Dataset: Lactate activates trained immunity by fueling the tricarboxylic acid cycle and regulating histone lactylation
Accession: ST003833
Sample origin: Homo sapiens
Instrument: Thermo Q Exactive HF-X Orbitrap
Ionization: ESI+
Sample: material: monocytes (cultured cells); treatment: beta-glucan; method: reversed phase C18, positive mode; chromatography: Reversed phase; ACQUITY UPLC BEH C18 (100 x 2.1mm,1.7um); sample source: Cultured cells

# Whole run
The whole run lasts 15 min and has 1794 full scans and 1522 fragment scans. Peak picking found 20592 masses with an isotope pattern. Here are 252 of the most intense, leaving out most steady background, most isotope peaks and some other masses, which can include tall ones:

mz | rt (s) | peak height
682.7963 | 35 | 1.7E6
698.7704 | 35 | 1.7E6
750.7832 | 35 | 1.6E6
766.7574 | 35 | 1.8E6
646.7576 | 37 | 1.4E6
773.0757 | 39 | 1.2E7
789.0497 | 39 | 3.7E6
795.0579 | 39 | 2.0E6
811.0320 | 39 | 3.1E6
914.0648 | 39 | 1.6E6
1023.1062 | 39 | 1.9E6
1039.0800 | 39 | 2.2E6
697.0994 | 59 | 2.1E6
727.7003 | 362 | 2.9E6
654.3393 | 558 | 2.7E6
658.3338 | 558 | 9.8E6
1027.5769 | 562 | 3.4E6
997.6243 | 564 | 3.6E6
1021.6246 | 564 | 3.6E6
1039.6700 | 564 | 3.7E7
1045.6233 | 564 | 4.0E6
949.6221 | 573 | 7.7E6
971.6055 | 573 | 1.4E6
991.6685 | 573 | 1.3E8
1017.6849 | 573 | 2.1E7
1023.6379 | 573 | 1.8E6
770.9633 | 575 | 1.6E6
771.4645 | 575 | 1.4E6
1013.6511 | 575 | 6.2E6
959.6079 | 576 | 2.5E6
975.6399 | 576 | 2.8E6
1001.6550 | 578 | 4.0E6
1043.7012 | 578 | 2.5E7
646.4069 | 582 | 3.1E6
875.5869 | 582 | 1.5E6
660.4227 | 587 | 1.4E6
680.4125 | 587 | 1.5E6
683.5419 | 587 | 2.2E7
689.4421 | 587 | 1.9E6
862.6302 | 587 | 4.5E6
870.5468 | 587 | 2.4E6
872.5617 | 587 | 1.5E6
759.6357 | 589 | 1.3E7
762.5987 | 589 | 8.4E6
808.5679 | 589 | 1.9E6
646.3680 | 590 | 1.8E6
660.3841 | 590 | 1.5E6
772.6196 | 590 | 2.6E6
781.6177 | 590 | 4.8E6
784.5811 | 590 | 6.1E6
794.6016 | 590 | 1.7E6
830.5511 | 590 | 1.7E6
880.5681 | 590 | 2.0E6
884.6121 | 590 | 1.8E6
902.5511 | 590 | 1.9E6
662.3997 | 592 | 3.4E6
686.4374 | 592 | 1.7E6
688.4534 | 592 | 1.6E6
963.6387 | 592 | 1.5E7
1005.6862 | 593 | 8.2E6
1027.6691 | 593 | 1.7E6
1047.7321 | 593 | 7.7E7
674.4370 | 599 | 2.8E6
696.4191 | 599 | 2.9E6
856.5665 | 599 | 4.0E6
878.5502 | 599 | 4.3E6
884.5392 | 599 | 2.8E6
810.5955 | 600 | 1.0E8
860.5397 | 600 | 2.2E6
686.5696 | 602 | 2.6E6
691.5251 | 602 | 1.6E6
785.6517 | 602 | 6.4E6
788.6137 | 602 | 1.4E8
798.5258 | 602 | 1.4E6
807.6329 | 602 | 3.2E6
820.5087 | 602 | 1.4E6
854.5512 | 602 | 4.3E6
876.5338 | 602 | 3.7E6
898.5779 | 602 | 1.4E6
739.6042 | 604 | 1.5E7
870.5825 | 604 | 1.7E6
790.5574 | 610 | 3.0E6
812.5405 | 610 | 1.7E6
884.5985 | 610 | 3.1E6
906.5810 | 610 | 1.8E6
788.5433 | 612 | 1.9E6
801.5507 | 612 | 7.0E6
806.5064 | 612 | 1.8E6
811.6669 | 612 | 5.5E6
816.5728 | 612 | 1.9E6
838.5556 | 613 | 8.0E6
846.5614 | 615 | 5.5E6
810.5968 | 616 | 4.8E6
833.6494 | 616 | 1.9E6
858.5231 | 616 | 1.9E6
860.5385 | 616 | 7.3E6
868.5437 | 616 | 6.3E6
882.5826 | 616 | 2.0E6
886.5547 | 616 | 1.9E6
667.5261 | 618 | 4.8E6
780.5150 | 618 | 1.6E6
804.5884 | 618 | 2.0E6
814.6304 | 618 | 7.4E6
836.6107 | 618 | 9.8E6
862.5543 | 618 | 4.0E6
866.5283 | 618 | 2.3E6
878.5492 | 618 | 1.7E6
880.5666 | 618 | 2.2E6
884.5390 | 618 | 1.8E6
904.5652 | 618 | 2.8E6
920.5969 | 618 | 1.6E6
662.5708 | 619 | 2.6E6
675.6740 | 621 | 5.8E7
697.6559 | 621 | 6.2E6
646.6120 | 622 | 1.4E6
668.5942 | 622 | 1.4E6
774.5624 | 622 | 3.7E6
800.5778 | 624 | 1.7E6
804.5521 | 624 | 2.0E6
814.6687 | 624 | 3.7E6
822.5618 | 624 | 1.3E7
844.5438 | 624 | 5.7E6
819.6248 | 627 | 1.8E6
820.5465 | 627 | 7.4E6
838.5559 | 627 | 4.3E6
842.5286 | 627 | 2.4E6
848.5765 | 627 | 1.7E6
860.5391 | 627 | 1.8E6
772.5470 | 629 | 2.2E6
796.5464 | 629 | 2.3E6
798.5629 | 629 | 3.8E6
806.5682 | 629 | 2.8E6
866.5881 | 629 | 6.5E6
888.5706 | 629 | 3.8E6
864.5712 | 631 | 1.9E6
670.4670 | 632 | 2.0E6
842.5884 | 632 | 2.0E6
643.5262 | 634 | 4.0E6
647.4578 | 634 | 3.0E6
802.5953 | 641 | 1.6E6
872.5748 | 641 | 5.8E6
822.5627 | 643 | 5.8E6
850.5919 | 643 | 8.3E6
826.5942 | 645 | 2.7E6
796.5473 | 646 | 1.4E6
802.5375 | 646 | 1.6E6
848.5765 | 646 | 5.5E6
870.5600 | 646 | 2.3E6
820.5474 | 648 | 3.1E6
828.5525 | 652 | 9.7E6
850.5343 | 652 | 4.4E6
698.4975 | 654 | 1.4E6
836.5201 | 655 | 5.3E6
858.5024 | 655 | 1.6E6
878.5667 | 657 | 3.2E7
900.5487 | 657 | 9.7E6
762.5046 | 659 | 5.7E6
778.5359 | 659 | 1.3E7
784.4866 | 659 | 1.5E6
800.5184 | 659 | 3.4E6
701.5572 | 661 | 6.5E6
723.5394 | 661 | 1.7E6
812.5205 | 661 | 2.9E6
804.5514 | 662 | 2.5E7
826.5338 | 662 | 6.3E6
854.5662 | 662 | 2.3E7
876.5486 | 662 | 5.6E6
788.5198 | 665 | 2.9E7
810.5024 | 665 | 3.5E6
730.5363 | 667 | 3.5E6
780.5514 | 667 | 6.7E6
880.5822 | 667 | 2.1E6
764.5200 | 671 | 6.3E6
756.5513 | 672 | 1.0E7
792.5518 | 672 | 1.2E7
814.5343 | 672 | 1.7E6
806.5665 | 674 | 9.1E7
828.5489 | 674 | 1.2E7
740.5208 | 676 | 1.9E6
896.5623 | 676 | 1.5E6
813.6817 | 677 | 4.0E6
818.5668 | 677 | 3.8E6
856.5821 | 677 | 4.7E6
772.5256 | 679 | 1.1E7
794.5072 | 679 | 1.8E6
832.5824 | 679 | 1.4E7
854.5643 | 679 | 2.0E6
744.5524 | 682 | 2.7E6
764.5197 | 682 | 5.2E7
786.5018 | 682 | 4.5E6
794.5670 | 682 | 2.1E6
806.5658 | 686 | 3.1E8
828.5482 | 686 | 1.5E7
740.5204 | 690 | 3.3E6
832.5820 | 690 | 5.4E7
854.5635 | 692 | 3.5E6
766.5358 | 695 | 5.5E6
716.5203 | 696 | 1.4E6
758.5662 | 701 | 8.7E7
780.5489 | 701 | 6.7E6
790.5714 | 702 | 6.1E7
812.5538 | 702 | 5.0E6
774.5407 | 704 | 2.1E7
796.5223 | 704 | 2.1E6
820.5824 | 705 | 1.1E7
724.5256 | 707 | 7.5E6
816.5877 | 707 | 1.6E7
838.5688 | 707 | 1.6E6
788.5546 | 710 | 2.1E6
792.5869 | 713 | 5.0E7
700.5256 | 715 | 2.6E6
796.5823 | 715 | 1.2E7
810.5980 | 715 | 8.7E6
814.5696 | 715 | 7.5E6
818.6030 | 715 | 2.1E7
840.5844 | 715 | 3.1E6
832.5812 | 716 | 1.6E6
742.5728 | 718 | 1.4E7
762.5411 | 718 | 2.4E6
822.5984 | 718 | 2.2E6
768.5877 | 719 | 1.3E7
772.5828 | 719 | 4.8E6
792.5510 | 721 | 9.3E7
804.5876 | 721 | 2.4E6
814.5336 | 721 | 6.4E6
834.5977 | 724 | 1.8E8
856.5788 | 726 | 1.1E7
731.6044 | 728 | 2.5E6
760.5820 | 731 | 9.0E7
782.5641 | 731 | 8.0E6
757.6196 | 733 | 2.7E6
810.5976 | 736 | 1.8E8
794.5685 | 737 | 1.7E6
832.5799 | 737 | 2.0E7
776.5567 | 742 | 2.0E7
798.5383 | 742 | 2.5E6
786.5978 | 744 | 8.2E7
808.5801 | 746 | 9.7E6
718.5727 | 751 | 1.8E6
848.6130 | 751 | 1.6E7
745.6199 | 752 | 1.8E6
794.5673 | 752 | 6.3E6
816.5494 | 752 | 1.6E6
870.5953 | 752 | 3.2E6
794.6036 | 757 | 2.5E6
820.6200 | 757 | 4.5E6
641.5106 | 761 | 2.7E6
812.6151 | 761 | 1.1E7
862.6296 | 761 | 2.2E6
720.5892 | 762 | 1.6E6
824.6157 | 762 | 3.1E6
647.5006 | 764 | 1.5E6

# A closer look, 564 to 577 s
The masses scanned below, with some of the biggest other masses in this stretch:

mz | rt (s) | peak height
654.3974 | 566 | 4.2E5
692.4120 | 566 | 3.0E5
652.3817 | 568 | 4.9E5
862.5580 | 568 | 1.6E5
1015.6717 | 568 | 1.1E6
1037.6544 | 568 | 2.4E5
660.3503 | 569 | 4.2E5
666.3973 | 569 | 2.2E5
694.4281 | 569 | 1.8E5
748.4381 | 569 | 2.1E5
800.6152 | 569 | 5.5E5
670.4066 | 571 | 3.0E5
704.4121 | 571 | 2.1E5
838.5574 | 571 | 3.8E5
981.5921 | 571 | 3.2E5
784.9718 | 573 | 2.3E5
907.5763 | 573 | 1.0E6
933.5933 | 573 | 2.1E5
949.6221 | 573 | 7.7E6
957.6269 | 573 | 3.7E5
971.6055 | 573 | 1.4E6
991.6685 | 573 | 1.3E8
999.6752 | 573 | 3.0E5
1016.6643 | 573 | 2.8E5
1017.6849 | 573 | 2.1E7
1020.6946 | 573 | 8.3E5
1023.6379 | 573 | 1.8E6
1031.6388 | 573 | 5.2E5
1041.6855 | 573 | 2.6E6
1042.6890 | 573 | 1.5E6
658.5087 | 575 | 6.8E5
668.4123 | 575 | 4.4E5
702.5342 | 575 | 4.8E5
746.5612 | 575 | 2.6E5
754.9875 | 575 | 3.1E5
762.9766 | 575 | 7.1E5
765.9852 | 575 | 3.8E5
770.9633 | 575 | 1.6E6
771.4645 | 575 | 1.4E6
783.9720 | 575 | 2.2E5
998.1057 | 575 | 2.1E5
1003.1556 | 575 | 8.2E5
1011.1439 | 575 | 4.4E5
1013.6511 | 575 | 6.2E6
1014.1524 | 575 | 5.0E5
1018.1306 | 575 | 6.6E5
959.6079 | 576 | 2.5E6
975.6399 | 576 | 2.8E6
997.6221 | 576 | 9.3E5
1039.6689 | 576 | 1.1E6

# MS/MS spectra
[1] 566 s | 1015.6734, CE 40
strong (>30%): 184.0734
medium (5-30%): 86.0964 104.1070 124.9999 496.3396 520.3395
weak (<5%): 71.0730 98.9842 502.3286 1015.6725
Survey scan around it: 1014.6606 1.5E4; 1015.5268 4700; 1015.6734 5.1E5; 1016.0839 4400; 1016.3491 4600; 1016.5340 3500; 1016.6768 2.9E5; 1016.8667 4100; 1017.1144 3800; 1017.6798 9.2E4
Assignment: By mass alone: 104.1070 C5H14NO+, 86.0964 C5H12N+. Often a marker: 104.1070 (choline); isomers are possible.

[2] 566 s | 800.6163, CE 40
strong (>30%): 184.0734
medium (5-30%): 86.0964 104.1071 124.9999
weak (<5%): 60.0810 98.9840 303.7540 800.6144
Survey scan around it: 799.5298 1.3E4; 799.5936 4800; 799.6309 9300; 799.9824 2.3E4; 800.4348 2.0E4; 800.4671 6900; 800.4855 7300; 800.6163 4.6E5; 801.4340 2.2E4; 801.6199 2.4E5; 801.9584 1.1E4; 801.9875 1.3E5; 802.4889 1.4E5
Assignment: The ion is C45H87NO8P+.
Fragment ions:
- 60.0810 C3H10N+
- 86.0964 C5H12N+
- 104.1071 C5H14NO+
- 800.6144 C45H87NO8P+ (precursor)

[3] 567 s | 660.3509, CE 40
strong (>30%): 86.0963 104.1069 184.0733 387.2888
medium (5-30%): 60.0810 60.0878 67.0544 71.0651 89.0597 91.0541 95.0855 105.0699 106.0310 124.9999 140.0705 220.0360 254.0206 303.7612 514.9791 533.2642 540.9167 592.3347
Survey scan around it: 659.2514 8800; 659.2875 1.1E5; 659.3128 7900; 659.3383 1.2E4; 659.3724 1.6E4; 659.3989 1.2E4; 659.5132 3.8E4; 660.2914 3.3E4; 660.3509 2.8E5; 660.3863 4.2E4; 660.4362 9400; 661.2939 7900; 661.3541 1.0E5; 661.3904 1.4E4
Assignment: By mass alone: 105.0699 C8H9+, 104.1069 C5H14NO+, 95.0855 C7H11+, 91.0541 C7H7+, 89.0597 C4H9O2+, 86.0963 C5H12N+, 67.0544 C5H7+, 60.0810 C3H10N+. Often a marker: 104.1069 (choline); isomers are possible. Formula candidates: C32H55NO11P+ 0.13.

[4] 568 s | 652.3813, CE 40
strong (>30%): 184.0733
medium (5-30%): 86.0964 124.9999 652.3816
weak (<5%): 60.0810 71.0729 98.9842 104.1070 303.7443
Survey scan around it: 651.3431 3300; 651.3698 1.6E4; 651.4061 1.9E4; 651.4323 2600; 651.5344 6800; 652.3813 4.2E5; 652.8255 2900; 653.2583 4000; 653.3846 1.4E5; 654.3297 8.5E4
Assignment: Ion formula probably C31H59NO11P+.
Fragment ions:
- 60.0810 C3H10N+
- 86.0964 C5H12N+
- 652.3816 C31H59NO11P+ (precursor)

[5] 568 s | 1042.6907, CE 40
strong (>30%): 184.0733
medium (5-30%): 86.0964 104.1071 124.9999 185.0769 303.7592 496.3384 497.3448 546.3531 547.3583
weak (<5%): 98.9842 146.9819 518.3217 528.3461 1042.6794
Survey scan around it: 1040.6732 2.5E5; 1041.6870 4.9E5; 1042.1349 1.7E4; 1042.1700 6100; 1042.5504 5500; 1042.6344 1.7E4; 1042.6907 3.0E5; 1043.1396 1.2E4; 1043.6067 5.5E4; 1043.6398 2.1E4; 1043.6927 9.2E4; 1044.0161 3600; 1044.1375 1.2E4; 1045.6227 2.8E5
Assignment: By mass alone: 104.1071 C5H14NO+, 86.0964 C5H12N+.

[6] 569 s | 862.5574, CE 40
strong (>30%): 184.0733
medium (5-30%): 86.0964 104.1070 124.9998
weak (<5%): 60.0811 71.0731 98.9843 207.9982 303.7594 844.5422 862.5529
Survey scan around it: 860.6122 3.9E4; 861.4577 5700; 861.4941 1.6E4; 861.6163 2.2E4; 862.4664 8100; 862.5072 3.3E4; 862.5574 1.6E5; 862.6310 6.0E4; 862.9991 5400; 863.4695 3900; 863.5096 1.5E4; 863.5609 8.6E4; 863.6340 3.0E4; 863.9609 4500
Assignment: By mass alone: 104.1070 C5H14NO+, 86.0964 C5H12N+.

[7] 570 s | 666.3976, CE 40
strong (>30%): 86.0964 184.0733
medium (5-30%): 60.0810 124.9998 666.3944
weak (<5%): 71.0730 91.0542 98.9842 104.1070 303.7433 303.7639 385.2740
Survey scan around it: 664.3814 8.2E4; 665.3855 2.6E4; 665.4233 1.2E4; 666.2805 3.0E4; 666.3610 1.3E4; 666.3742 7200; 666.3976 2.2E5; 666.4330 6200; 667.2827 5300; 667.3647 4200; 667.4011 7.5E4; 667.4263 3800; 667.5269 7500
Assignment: Likely the lipid PC 24:2;O3 (C32H60NO11P, [M+H]+).
Fragment ions:
- 60.0810 C3H10N+
- 86.0964 C5H12N+
- 104.1070 C5H14NO+
- 666.3944 C32H61NO11P+ (precursor)

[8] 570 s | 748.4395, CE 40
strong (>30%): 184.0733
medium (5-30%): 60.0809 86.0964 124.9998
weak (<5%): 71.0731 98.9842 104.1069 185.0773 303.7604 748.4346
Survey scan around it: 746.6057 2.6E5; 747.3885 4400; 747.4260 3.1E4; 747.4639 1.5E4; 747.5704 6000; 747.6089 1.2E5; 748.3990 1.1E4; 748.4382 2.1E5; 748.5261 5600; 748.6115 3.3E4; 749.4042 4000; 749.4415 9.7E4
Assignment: By mass alone: 86.0964 C5H12N+, 60.0809 C3H10N+.

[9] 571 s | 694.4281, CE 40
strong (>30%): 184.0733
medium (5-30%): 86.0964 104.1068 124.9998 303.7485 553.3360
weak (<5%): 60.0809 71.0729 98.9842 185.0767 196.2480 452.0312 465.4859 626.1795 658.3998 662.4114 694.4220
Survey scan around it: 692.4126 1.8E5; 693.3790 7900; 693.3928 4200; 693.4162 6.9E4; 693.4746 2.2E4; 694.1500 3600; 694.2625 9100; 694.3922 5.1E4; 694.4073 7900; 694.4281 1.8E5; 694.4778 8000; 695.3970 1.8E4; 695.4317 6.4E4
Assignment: By mass alone: 104.1068 C5H14NO+, 86.0964 C5H12N+.

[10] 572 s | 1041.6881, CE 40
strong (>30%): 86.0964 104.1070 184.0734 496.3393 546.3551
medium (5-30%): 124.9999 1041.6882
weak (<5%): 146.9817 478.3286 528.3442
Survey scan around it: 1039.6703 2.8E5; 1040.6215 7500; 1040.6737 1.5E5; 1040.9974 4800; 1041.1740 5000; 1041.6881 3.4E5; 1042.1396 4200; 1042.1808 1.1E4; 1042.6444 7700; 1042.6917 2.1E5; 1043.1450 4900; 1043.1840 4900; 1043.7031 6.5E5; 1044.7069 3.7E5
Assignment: By mass alone: 104.1070 C5H14NO+, 86.0964 C5H12N+. Often a marker: 104.1070 (choline); isomers are possible.

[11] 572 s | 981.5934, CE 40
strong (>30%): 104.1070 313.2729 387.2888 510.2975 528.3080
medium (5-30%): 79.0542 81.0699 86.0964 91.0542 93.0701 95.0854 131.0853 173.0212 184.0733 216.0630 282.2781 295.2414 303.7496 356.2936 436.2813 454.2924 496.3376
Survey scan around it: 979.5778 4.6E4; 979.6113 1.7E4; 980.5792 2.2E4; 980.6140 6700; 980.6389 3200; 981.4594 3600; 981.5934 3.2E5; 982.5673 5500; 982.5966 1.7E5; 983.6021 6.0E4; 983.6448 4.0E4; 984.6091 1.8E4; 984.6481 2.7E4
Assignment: By mass alone: 131.0853 C10H11+, 104.1070 C5H14NO+, 95.0854 C7H11+, 93.0701 C7H9+, 91.0542 C7H7+, 86.0964 C5H12N+, 81.0699 C6H9+, 79.0542 C6H7+. Often a marker: 104.1070 (choline); isomers are possible.

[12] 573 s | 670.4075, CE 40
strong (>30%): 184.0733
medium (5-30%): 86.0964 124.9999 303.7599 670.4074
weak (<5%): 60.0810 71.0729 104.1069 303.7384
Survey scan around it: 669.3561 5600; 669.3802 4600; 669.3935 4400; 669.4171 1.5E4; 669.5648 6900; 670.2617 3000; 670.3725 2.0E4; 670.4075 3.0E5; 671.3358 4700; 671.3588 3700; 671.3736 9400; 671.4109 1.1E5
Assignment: By mass alone: 86.0964 C5H12N+. Formula candidates: C35H61NO9P+ 0.35.

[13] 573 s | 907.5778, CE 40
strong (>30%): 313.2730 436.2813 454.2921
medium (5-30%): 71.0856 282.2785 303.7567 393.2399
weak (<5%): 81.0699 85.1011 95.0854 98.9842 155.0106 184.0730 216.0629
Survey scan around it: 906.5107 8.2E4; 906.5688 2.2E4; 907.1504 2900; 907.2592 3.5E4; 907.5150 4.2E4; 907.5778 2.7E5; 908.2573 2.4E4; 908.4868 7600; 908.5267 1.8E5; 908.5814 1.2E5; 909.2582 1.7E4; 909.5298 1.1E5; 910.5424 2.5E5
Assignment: The ion is C42H89N2O14P2+. Likely class: Glycerophospholipids.
Fragment ions:
- 71.0856 C5H11+
- 95.0854 C7H11+
- 282.2785 C18H36NO+
- 313.2730 C19H37O3+
- 436.2813 C21H43NO6P+
- 454.2921 C21H45NO7P+

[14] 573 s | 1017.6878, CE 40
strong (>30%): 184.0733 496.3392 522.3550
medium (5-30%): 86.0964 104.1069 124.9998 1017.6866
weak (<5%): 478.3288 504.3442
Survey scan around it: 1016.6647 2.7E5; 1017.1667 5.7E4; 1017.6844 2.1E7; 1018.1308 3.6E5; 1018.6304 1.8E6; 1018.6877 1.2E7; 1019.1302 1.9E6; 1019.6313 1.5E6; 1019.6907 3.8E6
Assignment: By mass alone: 104.1069 C5H14NO+, 86.0964 C5H12N+. Often a marker: 104.1069 (choline); isomers are possible.

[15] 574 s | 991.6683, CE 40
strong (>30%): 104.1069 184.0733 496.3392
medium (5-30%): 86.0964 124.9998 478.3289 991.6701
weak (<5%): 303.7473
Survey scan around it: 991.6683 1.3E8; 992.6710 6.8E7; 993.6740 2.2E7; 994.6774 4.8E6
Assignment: The ion is C48H101N2O14P2+.
Fragment ions:
- 86.0964 C5H12N+
- 104.1069 C5H14NO+
- 496.3392 C24H51NO7P+
- 991.6701 C48H101N2O14P2+ (precursor)

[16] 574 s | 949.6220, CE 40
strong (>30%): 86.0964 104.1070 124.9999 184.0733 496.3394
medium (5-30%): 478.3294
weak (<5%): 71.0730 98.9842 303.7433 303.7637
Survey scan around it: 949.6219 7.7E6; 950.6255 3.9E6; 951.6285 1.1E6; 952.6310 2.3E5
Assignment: By mass alone: 104.1070 C5H14NO+, 86.0964 C5H12N+. Often a marker: 104.1070 (choline); isomers are possible.

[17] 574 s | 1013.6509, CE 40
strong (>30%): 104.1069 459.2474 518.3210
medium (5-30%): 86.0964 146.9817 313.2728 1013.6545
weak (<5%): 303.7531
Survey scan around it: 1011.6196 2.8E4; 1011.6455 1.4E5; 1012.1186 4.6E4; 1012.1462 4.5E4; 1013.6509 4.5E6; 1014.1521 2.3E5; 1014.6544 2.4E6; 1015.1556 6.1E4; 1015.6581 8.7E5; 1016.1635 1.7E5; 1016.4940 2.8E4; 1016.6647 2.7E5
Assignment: The ion is C48H100N2NaO14P2+.
Fragment ions:
- 86.0964 C5H12N+
- 104.1069 C5H14NO+
- 146.9817 C2H5NaO4P+
- 518.3210 C24H50NNaO7P+
- 1013.6545 C48H100N2NaO14P2+ (precursor)

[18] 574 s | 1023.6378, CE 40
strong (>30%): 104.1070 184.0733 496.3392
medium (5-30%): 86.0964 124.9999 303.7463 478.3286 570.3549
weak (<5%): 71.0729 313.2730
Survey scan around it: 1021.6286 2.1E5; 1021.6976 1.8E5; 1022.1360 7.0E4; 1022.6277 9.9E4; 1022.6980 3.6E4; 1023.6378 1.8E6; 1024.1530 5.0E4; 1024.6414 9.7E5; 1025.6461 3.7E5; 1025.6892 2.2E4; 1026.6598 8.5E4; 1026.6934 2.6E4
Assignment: By mass alone: 104.1070 C5H14NO+, 86.0964 C5H12N+. Often a marker: 104.1070 (choline); isomers are possible.

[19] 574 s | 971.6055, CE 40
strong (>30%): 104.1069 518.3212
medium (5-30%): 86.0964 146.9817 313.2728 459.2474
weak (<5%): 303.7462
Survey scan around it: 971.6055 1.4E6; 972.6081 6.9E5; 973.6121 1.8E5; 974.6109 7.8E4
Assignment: By mass alone: 104.1069 C5H14NO+, 86.0964 C5H12N+. Often a marker: 104.1069 (choline); isomers are possible.

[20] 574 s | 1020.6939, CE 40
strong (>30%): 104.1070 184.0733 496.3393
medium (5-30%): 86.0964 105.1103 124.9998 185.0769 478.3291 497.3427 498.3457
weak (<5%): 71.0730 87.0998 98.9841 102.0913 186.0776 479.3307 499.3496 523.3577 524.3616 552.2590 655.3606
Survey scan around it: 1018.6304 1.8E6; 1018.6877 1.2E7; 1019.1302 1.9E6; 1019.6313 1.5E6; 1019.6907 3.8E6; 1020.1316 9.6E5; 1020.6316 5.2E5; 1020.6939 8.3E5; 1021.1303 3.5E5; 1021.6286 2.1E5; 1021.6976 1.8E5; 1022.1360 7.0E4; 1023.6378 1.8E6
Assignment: By mass alone: 104.1070 C5H14NO+, 86.0964 C5H12N+. Often a marker: 104.1070 (choline); isomers are possible. The spectrum may be mixed.

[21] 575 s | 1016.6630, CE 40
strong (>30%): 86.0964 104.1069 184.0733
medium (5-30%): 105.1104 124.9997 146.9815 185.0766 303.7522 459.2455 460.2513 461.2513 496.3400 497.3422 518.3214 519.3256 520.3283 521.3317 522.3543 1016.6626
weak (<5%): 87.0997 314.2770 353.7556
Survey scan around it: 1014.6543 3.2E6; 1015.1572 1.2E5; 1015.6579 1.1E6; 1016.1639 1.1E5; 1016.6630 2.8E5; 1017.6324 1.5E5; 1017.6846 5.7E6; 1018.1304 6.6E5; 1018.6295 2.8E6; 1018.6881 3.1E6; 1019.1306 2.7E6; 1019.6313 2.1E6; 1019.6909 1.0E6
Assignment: By mass alone: 104.1069 C5H14NO+, 86.0964 C5H12N+. Often a marker: 104.1069 (choline); isomers are possible.

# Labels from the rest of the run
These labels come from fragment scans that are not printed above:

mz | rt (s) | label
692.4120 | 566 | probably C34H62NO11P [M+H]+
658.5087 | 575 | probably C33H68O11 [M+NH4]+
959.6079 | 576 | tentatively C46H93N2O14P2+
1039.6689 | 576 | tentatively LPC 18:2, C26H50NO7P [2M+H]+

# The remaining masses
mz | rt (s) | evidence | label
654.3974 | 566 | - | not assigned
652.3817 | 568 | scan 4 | tentatively C31H59NO11P+
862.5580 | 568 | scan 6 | not assigned
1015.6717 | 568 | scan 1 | not assigned
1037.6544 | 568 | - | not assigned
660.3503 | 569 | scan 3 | not assigned
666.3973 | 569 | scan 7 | likely PC 24:2;O3, C32H60NO11P [M+H]+
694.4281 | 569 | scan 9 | not assigned
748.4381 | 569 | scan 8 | not assigned
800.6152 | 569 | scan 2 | C45H87NO8P+
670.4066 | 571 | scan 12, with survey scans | probably an isotope peak of 668.4123
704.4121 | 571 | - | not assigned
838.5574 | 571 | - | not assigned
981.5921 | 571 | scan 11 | not assigned
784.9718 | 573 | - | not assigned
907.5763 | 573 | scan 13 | C42H89N2O14P2+
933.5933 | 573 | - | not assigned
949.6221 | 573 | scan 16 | not assigned
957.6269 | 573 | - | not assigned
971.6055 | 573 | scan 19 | not assigned
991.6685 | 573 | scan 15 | C48H101N2O14P2+
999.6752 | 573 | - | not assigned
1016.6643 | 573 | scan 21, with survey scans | probably an isotope peak of 1013.6511
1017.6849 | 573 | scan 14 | not assigned
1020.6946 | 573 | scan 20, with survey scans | probably an isotope peak of 1017.6849
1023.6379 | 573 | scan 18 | not assigned
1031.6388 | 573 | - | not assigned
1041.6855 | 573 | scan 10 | not assigned
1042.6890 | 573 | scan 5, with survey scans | probably an isotope peak of 1041.6855
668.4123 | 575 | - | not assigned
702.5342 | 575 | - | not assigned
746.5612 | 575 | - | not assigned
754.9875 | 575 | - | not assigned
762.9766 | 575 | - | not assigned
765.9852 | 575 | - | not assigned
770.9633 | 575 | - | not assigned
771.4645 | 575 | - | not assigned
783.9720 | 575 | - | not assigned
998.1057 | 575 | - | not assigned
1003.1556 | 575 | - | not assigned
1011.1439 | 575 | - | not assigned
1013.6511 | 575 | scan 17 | C48H100N2NaO14P2+
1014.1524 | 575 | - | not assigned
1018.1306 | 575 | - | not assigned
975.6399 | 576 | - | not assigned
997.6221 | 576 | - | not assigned